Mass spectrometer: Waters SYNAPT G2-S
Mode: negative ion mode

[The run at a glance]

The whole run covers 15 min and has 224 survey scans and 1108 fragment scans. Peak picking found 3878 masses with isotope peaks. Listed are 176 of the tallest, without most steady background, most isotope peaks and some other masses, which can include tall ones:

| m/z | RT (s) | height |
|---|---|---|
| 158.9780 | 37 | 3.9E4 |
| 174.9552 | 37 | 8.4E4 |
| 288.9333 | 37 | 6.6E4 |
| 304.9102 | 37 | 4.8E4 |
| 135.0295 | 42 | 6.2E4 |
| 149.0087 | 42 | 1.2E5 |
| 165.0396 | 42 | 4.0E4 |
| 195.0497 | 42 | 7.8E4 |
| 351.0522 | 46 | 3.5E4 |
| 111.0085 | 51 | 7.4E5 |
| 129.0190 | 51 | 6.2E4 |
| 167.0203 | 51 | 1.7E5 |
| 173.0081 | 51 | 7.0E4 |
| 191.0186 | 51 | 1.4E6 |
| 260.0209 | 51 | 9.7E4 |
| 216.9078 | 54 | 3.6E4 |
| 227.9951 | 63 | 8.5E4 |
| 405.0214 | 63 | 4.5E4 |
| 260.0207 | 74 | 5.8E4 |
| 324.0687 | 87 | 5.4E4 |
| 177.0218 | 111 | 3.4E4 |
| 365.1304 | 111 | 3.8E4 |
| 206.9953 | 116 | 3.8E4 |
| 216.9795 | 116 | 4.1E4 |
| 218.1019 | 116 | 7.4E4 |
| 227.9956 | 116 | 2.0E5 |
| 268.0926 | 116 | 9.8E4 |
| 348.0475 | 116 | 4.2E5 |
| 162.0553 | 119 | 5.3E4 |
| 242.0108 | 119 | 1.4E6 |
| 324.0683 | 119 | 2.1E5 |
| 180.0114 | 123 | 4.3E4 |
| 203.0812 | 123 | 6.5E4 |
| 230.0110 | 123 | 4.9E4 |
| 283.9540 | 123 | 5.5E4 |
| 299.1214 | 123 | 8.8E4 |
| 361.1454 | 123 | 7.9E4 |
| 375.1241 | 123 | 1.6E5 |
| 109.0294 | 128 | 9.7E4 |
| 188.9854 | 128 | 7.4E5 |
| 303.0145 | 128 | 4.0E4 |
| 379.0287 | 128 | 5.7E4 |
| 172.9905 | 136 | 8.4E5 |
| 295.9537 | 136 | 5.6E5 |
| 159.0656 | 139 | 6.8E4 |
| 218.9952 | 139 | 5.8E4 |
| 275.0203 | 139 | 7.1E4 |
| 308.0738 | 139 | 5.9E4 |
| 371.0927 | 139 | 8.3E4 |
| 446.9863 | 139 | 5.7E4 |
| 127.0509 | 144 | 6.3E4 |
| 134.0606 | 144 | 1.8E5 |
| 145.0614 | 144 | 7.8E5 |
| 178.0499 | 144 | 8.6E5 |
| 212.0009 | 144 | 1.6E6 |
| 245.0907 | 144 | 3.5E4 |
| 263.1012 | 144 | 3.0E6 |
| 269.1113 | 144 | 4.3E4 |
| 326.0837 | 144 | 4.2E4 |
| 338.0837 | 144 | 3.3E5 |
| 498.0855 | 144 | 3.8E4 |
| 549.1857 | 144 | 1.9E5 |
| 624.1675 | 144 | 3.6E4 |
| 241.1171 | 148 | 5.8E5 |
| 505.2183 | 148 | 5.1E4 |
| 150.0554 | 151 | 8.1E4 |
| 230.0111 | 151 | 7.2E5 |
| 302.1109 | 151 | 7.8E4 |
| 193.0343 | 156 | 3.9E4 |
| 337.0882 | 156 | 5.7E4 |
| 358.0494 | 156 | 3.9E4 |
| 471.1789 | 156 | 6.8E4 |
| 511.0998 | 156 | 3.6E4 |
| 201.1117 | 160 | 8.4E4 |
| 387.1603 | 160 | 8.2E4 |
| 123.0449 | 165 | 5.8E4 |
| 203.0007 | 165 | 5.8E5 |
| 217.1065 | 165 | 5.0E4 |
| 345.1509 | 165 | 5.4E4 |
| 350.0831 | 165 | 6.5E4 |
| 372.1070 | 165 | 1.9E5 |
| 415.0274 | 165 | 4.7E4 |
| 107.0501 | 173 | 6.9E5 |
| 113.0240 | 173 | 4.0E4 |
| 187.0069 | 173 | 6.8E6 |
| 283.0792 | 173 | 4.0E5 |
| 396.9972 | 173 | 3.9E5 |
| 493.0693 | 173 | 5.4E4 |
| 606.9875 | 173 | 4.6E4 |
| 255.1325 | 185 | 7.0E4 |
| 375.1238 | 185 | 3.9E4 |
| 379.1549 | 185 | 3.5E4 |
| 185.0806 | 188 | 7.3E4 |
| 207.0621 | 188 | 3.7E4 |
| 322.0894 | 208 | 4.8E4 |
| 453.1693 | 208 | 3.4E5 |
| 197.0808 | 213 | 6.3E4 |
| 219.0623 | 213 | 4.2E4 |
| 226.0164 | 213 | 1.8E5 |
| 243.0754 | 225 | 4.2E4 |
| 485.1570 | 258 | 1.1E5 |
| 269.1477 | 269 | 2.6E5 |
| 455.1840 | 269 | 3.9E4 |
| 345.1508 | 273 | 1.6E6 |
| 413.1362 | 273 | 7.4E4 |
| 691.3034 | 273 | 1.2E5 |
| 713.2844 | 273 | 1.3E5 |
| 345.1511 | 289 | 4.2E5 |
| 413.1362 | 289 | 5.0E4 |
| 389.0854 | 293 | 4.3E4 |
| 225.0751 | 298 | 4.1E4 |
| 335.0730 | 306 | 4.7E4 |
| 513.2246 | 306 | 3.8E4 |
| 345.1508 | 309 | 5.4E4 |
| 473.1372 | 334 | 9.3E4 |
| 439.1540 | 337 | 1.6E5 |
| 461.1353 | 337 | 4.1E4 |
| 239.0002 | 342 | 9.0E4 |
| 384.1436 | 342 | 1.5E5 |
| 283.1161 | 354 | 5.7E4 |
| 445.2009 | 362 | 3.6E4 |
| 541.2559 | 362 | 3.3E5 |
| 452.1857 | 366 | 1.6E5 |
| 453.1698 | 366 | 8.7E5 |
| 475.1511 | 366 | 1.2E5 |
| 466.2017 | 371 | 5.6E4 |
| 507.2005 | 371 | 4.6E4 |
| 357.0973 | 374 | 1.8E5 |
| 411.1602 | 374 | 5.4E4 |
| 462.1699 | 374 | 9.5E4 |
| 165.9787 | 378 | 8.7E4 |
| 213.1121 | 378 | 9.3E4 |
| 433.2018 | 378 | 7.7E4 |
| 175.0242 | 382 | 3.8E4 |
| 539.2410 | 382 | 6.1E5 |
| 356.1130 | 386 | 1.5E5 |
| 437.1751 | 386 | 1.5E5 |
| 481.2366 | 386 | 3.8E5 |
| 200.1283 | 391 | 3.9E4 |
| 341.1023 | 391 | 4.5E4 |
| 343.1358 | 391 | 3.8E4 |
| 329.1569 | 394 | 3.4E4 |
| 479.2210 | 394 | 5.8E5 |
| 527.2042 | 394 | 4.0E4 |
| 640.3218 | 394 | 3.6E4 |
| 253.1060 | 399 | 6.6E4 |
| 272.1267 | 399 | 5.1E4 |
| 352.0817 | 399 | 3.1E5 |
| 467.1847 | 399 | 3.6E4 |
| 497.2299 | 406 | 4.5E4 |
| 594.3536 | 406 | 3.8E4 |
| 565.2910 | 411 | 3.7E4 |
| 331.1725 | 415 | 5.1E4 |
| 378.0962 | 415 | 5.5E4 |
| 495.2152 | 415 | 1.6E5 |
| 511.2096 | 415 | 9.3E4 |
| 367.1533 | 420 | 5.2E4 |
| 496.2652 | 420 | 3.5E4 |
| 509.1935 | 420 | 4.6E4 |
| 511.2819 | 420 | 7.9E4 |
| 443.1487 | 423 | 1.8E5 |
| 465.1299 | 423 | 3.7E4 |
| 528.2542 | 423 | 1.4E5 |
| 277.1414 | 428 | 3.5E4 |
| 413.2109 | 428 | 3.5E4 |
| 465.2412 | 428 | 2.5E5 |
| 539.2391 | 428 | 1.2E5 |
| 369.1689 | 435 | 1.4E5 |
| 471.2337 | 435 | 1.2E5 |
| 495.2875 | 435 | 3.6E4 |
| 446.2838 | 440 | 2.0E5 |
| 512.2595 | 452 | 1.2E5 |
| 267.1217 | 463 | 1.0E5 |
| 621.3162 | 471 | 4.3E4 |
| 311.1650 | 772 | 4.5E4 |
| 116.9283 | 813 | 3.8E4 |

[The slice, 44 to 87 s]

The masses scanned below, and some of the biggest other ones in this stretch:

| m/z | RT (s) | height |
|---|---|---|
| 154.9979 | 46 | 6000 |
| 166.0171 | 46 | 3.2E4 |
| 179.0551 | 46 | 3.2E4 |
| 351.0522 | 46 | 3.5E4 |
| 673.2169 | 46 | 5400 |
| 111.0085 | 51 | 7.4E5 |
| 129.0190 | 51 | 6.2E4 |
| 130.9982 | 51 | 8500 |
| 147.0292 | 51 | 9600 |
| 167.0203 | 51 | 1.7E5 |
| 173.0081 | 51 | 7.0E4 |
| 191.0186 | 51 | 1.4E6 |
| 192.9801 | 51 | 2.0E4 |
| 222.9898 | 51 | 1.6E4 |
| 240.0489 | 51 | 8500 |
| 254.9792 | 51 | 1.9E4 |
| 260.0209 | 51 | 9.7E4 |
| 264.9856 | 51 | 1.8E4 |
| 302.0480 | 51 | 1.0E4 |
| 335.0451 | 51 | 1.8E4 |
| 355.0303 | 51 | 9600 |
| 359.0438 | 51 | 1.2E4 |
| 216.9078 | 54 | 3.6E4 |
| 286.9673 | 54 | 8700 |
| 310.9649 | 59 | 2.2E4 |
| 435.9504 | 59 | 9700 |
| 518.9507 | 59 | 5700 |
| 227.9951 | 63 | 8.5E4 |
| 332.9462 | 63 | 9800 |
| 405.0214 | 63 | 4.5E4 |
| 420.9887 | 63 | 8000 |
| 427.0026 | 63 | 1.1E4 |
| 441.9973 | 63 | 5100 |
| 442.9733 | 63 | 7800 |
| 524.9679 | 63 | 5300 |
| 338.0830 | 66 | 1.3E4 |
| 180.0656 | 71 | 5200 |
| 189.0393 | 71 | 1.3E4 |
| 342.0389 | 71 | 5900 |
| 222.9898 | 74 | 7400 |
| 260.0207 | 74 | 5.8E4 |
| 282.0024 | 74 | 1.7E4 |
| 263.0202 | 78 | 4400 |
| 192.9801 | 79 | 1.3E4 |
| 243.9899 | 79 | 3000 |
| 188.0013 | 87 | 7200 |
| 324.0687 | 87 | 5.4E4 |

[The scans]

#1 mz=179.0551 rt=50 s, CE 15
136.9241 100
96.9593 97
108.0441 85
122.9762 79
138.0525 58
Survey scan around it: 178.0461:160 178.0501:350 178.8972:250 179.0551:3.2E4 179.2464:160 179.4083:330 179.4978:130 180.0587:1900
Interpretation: The ion is C6H11O6-. A better scan would help confirm this. Much of the strong signal is not assigned to this ion.

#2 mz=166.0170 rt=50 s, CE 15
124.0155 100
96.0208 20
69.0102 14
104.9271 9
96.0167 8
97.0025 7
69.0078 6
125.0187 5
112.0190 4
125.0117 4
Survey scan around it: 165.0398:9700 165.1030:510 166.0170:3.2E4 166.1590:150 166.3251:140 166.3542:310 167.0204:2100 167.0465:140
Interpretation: Best ion formula, uncertain: C4H8NO4S-. A better scan would help confirm this. Much of the strong signal is not assigned to this ion.

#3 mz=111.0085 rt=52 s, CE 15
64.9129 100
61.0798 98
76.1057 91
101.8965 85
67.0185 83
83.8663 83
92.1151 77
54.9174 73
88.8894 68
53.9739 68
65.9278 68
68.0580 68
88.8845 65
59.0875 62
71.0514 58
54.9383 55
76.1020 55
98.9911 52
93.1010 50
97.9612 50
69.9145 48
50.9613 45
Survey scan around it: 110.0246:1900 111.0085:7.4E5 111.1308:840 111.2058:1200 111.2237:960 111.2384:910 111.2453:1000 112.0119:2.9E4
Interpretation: Best ion formula, uncertain: C5H3O3-. Much of the strong signal is not assigned to this ion.

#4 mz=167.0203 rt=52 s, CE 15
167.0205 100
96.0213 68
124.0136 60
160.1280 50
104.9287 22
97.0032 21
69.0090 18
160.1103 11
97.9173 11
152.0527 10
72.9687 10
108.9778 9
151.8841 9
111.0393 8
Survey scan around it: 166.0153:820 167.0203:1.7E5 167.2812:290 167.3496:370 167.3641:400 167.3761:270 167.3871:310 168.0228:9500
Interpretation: Tentatively Uric acid, O=c1[nH]c(=O)c2[nH]c(O)nc2[nH]1 or a related isomer (C5H4N4O3, [M-H]-).

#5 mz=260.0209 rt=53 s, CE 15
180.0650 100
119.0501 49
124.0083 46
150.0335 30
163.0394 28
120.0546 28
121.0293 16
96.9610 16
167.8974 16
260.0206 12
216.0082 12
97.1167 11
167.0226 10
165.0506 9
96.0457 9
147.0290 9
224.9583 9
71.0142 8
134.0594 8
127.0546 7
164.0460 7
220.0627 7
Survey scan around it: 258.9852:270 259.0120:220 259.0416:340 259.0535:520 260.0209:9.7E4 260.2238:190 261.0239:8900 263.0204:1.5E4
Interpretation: The ion is C9H10NO6S-. Likely class: Carboxylic acids and derivatives. A better scan would help confirm this.
Peaks:
71.0142 C3H3O2- loss of C6H7NO4S
96.0457 C5H6NO- loss of C4H4O5S
96.9610 HO4S- loss of C9H9NO2
119.0501 C8H7O- loss of CH3NO5S
121.0293 C7H5O2- loss of C2H5NO4S
124.0083 C2H6NO3S- loss of C7H4O3
147.0290 C5H7O5- loss of C4H3NOS
163.0394 C9H7O3- loss of H3NO3S
260.0206 C9H10NO6S- (precursor)

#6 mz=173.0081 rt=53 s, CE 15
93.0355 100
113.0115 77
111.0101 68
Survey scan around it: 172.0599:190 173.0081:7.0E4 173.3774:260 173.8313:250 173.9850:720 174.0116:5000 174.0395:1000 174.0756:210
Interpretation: Best ion formula, uncertain: C6H5O6-.

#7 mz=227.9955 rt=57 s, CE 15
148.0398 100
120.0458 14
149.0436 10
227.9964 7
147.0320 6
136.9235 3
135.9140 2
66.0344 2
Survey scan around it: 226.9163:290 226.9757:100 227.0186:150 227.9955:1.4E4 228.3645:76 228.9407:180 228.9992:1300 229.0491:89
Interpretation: Likely formula C8H7NO5S ([M-H]-, ion C8H6NO5S-).
Peaks:
120.0458 C7H6NO- loss of CO4S
148.0398 C8H6NO2- loss of SO3
227.9964 C8H6NO5S- (precursor)
Ranked candidates for C8H7NO5S [M-H]-:
(2-oxo-1,3-dihydroindol-5-yl) hydrogen sulfate, O=C1Cc2cc(OS(=O)(=O)O)ccc2N1, p=0.22
(5-hydroxy-1H-indol-6-yl) hydrogen sulfate, O=S(=O)(O)Oc1cc2[nH]ccc2cc1O, p=0.07
O=C1Cc2ccc(OS(=O)(=O)O)cc2N1 (in silico), p=0.04
not listed, p=0.67

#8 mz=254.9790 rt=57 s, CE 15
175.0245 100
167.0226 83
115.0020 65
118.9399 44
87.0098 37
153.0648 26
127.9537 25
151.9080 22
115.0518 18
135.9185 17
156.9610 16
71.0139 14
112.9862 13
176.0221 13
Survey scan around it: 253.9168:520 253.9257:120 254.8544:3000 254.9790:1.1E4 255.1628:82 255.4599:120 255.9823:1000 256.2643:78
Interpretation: Best ion formula, uncertain: C6H7O9S-. A better scan would help confirm this.

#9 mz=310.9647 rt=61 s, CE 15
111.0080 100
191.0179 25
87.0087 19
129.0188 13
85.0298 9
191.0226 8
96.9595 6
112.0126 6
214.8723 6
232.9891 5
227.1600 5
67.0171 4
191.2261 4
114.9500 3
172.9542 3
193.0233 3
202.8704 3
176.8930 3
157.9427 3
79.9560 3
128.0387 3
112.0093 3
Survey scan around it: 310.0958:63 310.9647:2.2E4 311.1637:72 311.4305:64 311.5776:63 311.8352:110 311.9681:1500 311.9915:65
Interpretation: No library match. Ranked ion formulas (unconfirmed): C7H9N2O6P2S- 0.09.

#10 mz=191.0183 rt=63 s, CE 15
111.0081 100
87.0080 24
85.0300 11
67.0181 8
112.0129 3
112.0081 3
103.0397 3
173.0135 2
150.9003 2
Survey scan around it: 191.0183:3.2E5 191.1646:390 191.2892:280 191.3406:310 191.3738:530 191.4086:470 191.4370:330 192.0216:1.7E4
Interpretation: The ion is C6H7O7-. Likely class: Carboxylic acids and derivatives.
Peaks:
67.0181 C4H3O- loss of C2H4O6
85.0300 C4H5O2- loss of C2H2O5
87.0080 C3H3O3- loss of C3H4O4
111.0081 C5H3O3- loss of CH4O4

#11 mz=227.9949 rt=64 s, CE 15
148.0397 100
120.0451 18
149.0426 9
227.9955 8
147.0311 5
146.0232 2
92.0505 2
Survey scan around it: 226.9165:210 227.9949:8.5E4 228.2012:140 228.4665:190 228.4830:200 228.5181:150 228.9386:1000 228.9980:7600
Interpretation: Likely formula C8H7NO5S ([M-H]-, ion C8H6NO5S-).
Peaks:
120.0451 C7H6NO- loss of CO4S
148.0397 C8H6NO2- loss of SO3
227.9955 C8H6NO5S- (precursor)
Ranked candidates for C8H7NO5S [M-H]-:
(2-oxo-1,3-dihydroindol-5-yl) hydrogen sulfate, O=C1Cc2cc(OS(=O)(=O)O)ccc2N1, p=0.22
(5-hydroxy-1H-indol-6-yl) hydrogen sulfate, O=S(=O)(O)Oc1cc2[nH]ccc2cc1O, p=0.07
O=C1Cc2ccc(OS(=O)(=O)O)cc2N1 (in silico), p=0.04
not listed, p=0.67

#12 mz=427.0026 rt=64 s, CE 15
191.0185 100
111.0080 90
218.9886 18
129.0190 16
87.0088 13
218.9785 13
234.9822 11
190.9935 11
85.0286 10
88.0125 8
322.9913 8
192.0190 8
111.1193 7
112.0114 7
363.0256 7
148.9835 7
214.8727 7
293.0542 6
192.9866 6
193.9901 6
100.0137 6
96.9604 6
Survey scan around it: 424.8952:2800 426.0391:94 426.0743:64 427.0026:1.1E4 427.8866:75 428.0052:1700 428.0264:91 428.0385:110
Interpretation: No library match. No confident formula.

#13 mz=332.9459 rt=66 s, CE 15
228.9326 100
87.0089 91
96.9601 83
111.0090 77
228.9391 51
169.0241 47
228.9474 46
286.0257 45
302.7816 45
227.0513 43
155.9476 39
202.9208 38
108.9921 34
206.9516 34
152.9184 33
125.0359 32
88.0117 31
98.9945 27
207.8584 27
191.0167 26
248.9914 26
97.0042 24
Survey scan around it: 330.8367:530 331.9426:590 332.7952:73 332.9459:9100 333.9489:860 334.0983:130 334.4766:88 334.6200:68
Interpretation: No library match. No confident formula.

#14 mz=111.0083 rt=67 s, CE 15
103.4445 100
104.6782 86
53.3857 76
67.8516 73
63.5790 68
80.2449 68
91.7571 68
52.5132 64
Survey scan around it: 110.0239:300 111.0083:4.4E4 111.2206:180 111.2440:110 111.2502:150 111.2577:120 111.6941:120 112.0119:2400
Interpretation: Comes out with scan 10, which has this ion among its fragments, so it may be a piece broken off in the ion source. From this scan alone: Best ion formula, uncertain: C5H3O3-. A better scan would help confirm this. Much of the strong signal is not assigned to this ion.

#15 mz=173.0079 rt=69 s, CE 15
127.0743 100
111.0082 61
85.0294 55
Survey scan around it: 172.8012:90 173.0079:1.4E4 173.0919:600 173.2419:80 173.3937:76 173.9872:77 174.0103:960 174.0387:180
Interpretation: Likely formula C6H6O6 ([M-H]-, ion C6H5O6-). A better scan would help confirm this.
Peaks:
85.0294 C4H5O2- loss of C2O4
111.0082 C5H3O3- loss of CH2O3
Ranked candidates for C6H6O6 [M-H]-:
3,4-dihydroxyhexa-2,4-dienedioic acid, O=C(O)C=C(O)C(O)=CC(=O)O, p=0.12
Aconitic acid, O=C(O)C=C(CC(=O)O)C(=O)O, p=0.04
3,3-dihydroxy-3a,6a-dihydro-2H-furo[3,2-b]furan-5,6-dione, O=C1OC2C(OCC2(O)O)C1=O, p=0.03
not listed, p=0.81

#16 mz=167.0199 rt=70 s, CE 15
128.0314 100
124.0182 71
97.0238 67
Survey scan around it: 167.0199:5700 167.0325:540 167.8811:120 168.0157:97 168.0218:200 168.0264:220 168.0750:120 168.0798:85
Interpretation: The ion is C5H3N4O3-. A better scan would help confirm this. Much of the strong signal is not assigned to this ion.

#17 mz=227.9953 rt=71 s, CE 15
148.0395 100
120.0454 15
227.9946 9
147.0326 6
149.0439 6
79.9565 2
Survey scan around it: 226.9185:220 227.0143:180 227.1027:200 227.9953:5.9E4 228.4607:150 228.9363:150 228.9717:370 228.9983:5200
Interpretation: Likely formula C8H7NO5S ([M-H]-, ion C8H6NO5S-).
Peaks:
120.0454 C7H6NO- loss of CO4S
148.0395 C8H6NO2- loss of SO3
Ranked candidates for C8H7NO5S [M-H]-:
(2-oxo-1,3-dihydroindol-5-yl) hydrogen sulfate, O=C1Cc2cc(OS(=O)(=O)O)ccc2N1, p=0.22
(5-hydroxy-1H-indol-6-yl) hydrogen sulfate, O=S(=O)(O)Oc1cc2[nH]ccc2cc1O, p=0.07
O=C1Cc2ccc(OS(=O)(=O)O)cc2N1 (in silico), p=0.04
not listed, p=0.67

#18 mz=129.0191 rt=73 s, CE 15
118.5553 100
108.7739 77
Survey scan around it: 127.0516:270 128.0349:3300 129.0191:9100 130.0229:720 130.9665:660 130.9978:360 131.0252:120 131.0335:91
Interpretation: The ion is C5H5O4-. A better scan would help confirm this. Much of the strong signal is not assigned to this ion.

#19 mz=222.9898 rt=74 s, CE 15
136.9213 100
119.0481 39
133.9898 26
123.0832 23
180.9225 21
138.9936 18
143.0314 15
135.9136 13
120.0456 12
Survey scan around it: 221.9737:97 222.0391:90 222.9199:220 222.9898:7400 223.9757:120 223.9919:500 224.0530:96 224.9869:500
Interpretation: Best ion formula, uncertain: C6H7O7S-. This ion alone may not settle the call. Much of the strong signal is not assigned to this ion.

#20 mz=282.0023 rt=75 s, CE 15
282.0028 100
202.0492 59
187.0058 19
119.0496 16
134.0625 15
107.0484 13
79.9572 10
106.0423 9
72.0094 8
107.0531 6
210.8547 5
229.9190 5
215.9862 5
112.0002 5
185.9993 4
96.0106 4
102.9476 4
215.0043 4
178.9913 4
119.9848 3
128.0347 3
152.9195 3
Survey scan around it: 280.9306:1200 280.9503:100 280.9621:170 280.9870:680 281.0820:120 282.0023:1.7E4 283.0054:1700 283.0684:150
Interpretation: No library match. No confident formula.

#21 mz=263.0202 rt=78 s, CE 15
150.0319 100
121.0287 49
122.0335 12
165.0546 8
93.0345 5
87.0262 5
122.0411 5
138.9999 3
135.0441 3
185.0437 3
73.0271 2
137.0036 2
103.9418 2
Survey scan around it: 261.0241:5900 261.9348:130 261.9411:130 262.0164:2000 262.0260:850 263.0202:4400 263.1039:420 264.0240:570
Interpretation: Best ion formula, uncertain: C9H11O7S-.
Peaks:
87.0262 C4H7S- loss of C5H4O7
93.0345 C6H5O- loss of C3H6O6S
121.0287 C7H5O2- loss of C2H6O5S
165.0546 C9H9O3- loss of H2O4S
Ranked candidates for C9H12O7S [M-H]-:
COc1cc(C(O)CO)ccc1OS(=O)(=O)O, p=0.46
not listed, p=0.54

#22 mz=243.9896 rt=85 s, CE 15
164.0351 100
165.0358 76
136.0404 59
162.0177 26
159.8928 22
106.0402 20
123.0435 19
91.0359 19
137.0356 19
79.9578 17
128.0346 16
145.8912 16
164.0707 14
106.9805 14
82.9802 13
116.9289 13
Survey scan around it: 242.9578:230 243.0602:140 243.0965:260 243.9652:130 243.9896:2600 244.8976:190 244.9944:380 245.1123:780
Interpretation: Best ion formula, uncertain: C8H6NO6S-. A better scan would help confirm this.

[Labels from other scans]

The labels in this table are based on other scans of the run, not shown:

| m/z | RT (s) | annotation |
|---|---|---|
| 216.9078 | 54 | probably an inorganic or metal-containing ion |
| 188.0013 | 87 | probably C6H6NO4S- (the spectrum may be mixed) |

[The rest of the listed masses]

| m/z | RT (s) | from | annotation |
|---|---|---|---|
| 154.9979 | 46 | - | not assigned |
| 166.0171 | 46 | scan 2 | tentatively C4H8NO4S- (the spectrum may be mixed) |
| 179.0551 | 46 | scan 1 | probably C6H11O6- (the spectrum may be mixed) |
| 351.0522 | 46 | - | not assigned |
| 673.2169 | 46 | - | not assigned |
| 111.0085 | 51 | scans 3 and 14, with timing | C5H3O3-, probably an in-source fragment of the molecule that gives 191.0186 (C6H7O7-) |
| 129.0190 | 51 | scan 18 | probably C5H5O4- (the spectrum may be mixed) |
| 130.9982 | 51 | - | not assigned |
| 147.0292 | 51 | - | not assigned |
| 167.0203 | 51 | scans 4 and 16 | tentatively Uric acid or an isomer, C5H4N4O3 [M-H]- |
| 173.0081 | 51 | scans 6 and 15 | probably C6H6O6 [M-H]- |
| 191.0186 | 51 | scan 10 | C6H7O7- |
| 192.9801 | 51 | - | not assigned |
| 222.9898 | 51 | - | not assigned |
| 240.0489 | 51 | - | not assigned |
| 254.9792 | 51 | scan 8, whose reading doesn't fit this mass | not assigned |
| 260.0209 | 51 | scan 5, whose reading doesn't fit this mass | not assigned |
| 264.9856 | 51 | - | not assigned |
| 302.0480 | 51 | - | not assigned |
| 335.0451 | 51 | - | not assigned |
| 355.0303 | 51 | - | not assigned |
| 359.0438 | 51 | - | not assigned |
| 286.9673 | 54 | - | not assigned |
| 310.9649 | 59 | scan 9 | not assigned |
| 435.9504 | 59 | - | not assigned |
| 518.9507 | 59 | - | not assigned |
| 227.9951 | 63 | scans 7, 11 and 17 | probably C8H7NO5S [M-H]- |
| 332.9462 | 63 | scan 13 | not assigned |
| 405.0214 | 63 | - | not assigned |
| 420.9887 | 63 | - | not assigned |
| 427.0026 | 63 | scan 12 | not assigned |
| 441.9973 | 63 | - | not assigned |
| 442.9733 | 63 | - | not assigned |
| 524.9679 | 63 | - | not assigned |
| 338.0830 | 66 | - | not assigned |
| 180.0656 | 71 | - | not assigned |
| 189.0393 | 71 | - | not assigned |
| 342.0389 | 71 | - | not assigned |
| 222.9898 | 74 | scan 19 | tentatively C6H7O7S- (the spectrum may be mixed) |
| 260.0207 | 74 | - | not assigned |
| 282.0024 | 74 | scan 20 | not assigned |
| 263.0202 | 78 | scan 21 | tentatively C9H11O7S- |
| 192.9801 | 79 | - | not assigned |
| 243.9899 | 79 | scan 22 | tentatively C8H6NO6S- |
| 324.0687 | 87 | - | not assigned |